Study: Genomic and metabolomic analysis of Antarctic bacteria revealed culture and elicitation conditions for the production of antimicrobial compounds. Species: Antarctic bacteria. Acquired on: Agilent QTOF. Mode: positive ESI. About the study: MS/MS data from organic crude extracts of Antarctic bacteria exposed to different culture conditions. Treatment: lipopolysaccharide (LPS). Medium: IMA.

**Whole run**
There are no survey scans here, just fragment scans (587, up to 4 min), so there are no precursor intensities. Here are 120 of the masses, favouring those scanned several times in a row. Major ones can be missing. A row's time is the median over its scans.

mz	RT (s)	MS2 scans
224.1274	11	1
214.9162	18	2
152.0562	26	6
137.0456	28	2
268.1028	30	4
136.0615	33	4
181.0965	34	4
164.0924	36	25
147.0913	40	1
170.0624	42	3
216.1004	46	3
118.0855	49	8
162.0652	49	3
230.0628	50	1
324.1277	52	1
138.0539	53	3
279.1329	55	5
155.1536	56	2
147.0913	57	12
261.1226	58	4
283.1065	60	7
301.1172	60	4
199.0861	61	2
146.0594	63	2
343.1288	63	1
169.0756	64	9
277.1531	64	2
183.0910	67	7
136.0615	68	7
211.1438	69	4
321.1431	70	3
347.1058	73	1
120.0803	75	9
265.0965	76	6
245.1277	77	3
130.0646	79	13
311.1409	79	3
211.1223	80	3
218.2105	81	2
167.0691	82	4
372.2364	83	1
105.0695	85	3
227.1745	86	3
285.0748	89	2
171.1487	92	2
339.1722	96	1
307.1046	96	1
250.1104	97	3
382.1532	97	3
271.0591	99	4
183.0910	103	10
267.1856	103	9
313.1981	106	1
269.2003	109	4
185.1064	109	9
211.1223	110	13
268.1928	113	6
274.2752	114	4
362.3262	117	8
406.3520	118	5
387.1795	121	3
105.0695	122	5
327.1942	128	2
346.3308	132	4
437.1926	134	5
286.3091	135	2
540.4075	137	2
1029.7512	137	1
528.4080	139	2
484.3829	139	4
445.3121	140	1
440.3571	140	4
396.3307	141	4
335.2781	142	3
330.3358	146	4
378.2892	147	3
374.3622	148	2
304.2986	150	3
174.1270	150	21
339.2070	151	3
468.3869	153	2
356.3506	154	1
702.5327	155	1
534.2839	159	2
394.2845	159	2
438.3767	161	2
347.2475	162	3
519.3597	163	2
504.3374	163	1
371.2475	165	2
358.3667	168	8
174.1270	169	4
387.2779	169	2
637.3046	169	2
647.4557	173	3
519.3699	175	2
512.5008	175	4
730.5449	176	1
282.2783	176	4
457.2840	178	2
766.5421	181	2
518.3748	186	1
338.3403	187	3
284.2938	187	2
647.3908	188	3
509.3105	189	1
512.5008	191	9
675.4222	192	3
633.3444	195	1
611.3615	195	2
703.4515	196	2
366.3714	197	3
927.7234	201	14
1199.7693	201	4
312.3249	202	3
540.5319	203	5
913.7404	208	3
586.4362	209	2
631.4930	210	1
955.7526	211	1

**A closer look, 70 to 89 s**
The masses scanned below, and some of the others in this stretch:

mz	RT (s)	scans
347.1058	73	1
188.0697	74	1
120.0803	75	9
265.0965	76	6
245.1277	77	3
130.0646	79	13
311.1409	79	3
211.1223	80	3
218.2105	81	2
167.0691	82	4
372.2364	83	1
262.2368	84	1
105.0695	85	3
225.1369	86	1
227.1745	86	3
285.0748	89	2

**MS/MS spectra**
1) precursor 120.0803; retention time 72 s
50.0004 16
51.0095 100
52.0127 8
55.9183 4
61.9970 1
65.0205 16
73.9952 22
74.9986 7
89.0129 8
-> Composition C8H10N+; not identified further. A better scan would help confirm this. (p = 0.95)

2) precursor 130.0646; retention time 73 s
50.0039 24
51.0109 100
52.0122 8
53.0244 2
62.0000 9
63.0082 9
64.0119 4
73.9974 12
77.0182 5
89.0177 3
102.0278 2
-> [M+H]+ of C9H7N, probably Quinoline, c1ccc2ncccc2c1. (p = 0.74).
Annotated peaks:
  50.0039 C3N+
Structure candidates for C9H7N [M+H]+, most likely first:
  Quinoline, c1ccc2ncccc2c1, p=0.74
  Isoquinoline, c1ccc2cnccc2c1, p=0.06
  none of these, p=0.20

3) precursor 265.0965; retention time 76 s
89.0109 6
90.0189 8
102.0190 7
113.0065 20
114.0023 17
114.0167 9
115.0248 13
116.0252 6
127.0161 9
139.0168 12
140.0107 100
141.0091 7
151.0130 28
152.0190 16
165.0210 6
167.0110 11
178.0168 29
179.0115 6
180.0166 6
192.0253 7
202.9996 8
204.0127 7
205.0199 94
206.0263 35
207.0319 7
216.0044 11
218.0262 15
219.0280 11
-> Best ion formula, uncertain: C16H13N2O2+. A better scan would help confirm this. Much of the strong signal is not assigned to this ion.

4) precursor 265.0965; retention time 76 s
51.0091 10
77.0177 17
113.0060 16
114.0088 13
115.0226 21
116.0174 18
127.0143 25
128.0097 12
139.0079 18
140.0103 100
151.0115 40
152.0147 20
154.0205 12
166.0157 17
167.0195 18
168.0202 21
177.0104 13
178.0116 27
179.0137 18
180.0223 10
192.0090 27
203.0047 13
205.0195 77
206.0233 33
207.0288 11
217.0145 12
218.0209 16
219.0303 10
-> Composition C16H13N2O2+; not identified further. A better scan would help confirm this. Much of the strong signal is not assigned to this ion.

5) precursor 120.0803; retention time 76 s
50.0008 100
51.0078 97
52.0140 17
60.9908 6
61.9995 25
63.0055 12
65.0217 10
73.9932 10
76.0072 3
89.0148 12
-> Composition C8H10N+; not identified further. A better scan would help confirm this. Much of the strong signal is not assigned to this ion.

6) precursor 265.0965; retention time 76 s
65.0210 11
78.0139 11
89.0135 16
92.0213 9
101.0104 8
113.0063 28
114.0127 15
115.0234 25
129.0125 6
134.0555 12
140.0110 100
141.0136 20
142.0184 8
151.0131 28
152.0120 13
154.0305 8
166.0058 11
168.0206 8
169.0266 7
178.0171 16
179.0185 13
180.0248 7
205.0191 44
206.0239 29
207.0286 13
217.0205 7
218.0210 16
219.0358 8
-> Composition C16H13N2O2+; not identified further. A better scan would help confirm this. Much of the strong signal is not assigned to this ion.

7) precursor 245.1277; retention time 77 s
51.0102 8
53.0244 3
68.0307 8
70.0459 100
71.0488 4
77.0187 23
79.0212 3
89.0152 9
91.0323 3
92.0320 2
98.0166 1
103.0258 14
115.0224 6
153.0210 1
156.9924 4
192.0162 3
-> Best ion formula, uncertain: C14H17N2O2+. A better scan would help confirm this. Much of the strong signal is not assigned to this ion.

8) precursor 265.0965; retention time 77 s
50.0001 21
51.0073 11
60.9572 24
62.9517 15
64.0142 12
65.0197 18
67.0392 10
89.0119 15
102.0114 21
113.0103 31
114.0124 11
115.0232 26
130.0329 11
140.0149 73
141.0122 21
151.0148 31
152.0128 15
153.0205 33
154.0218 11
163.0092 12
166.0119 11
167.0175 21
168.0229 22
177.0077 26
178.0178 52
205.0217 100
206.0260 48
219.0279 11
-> Best ion formula, uncertain: C16H13N2O2+. A better scan would help confirm this. Much of the strong signal is not assigned to this ion.

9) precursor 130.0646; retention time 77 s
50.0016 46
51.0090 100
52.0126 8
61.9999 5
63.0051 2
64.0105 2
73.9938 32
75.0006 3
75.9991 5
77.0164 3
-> [M+H]+ of C9H7N, probably Quinoline, c1ccc2ncccc2c1. (p = 0.74).
Annotated peaks:
  50.0016 C3N+
Structure candidates for C9H7N [M+H]+, most likely first:
  Quinoline, c1ccc2ncccc2c1, p=0.74
  Isoquinoline, c1ccc2cnccc2c1, p=0.06
  none of these, p=0.20

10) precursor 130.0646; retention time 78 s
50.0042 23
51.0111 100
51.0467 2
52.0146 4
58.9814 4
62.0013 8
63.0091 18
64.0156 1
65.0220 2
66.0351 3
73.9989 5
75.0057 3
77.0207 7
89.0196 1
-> [M+H]+ of C9H7N; best candidate, uncertain: Quinoline, c1ccc2ncccc2c1. (p = 0.58).
Annotated peaks:
  62.0013 C4N+
Structure candidates for C9H7N [M+H]+, most likely first:
  Quinoline, c1ccc2ncccc2c1, p=0.58
  none of these, p=0.42

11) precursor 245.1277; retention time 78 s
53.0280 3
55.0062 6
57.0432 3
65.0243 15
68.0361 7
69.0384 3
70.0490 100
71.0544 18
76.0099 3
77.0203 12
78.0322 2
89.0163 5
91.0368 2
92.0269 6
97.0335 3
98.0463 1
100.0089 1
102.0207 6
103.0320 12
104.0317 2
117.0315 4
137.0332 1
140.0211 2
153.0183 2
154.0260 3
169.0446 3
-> Best ion formula, uncertain: C14H17N2O2+. A better scan would help confirm this. Much of the strong signal is not assigned to this ion.

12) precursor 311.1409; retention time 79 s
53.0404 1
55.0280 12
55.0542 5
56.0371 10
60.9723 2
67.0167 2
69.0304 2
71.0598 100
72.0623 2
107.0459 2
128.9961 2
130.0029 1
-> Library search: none. No confident formula. Fragments with one fitting formula: 71.0598 C3H7N2+, 55.0542 C4H7+, 55.0280 C2H3N2+.

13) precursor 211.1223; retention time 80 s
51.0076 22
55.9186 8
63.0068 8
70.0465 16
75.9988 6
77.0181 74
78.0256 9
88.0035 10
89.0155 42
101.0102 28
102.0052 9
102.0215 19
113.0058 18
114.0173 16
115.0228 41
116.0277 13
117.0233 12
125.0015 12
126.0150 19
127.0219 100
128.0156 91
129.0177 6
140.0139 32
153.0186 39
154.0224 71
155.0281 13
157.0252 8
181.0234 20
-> Composition C14H15N2+; not identified further. A better scan would help confirm this. Much of the strong signal is not assigned to this ion.

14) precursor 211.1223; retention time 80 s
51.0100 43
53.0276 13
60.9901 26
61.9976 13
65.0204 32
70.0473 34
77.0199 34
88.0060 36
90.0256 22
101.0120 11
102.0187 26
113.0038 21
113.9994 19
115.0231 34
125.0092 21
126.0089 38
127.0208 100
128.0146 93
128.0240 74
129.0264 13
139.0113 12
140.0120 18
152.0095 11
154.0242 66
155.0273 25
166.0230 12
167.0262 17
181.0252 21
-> Composition C14H15N2+; not identified further. A better scan would help confirm this. Much of the strong signal is not assigned to this ion.

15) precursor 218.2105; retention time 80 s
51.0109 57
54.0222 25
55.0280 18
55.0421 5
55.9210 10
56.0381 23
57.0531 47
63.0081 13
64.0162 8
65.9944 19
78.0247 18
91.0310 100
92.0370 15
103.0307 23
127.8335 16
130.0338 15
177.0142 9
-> Best ion formula, uncertain: C12H28NO2+. A better scan would help confirm this. Much of the strong signal is not assigned to this ion.

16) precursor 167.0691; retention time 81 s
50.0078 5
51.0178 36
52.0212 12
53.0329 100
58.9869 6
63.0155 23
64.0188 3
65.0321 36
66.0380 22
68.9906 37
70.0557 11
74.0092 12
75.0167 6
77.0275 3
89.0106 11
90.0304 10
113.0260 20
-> Composition C9H11O3+; not identified further. A better scan would help confirm this. Much of the strong signal is not assigned to this ion.

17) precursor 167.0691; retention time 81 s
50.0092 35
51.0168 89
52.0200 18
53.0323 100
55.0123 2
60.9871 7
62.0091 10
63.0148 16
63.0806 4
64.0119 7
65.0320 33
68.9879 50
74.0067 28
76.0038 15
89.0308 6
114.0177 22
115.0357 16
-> Composition C9H11O3+; not identified further. A better scan would help confirm this. Much of the strong signal is not assigned to this ion.

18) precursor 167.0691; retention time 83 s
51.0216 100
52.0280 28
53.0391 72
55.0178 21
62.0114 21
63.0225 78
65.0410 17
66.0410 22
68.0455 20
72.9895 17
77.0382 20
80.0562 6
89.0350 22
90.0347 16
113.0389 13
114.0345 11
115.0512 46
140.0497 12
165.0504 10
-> Ion C9H11O3+, likely [M+H]+ of C9H10O3; structure open. (p = 0.89).
Annotated peaks:
  51.0216 C4H3+
  53.0391 C4H5+
  55.0178 C3H3O+
  63.0225 C5H3+
  77.0382 C6H5+
  113.0389 C9H5+
Structure candidates for C9H10O3 [M+H]+, most likely first:
  4-Methoxybenzyl formate, COc1ccc(COC=O)cc1, p=0.36
  3,5-Dimethoxybenzaldehyde, COc1cc(C=O)cc(OC)c1, p=0.14
  prop-2-ynyl 3-prop-2-ynoxypropanoate, C#CCOCCC(=O)OCC#C, p=0.06
  none of these, p=0.44

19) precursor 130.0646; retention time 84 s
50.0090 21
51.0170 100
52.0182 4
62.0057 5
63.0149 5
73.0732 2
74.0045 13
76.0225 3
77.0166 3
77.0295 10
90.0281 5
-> Best ion formula, uncertain: C9H8N+. Much of the strong signal is not assigned to this ion.

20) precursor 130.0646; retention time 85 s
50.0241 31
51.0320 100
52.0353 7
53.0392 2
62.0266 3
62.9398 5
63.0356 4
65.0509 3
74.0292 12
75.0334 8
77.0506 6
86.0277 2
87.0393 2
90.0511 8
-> Composition C9H8N+; not identified further. A better scan would help confirm this. Much of the strong signal is not assigned to this ion.

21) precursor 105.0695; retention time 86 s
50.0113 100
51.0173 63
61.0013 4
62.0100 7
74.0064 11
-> Composition C8H9+; not identified further. Much of the strong signal is not assigned to this ion.

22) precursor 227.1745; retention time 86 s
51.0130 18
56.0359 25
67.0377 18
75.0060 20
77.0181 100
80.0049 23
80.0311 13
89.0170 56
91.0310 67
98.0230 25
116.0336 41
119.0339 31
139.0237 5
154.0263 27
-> Best ion formula, uncertain: C12H23N2O2+. A better scan would help confirm this. Much of the strong signal is not assigned to this ion.

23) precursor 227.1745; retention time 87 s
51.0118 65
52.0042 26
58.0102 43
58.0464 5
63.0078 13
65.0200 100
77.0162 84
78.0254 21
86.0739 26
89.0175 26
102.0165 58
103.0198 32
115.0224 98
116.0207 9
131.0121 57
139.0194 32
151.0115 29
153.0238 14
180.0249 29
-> Best ion formula, uncertain: C12H23N2O2+. A better scan would help confirm this. Much of the strong signal is not assigned to this ion.

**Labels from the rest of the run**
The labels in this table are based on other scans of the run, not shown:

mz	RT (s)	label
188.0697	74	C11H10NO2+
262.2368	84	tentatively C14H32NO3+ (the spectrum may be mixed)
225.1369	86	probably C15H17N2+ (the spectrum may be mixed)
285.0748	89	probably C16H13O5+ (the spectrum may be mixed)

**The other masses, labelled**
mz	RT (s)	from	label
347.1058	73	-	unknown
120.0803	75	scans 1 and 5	probably C8H10N+
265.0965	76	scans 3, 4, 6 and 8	tentatively C16H13N2O2+ (the spectrum may be mixed)
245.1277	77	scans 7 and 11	tentatively C14H17N2O2+ (the spectrum may be mixed)
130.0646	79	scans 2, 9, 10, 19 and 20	likely Quinoline, C9H7N [M+H]+
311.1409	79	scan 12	unknown
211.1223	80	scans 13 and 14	probably C14H15N2+ (the spectrum may be mixed)
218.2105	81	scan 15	tentatively C12H28NO2+ (the spectrum may be mixed)
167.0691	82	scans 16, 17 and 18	probably C9H10O3 [M+H]+
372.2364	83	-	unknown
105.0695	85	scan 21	probably C8H9+ (the spectrum may be mixed)
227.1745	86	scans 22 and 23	tentatively C12H23N2O2+ (the spectrum may be mixed)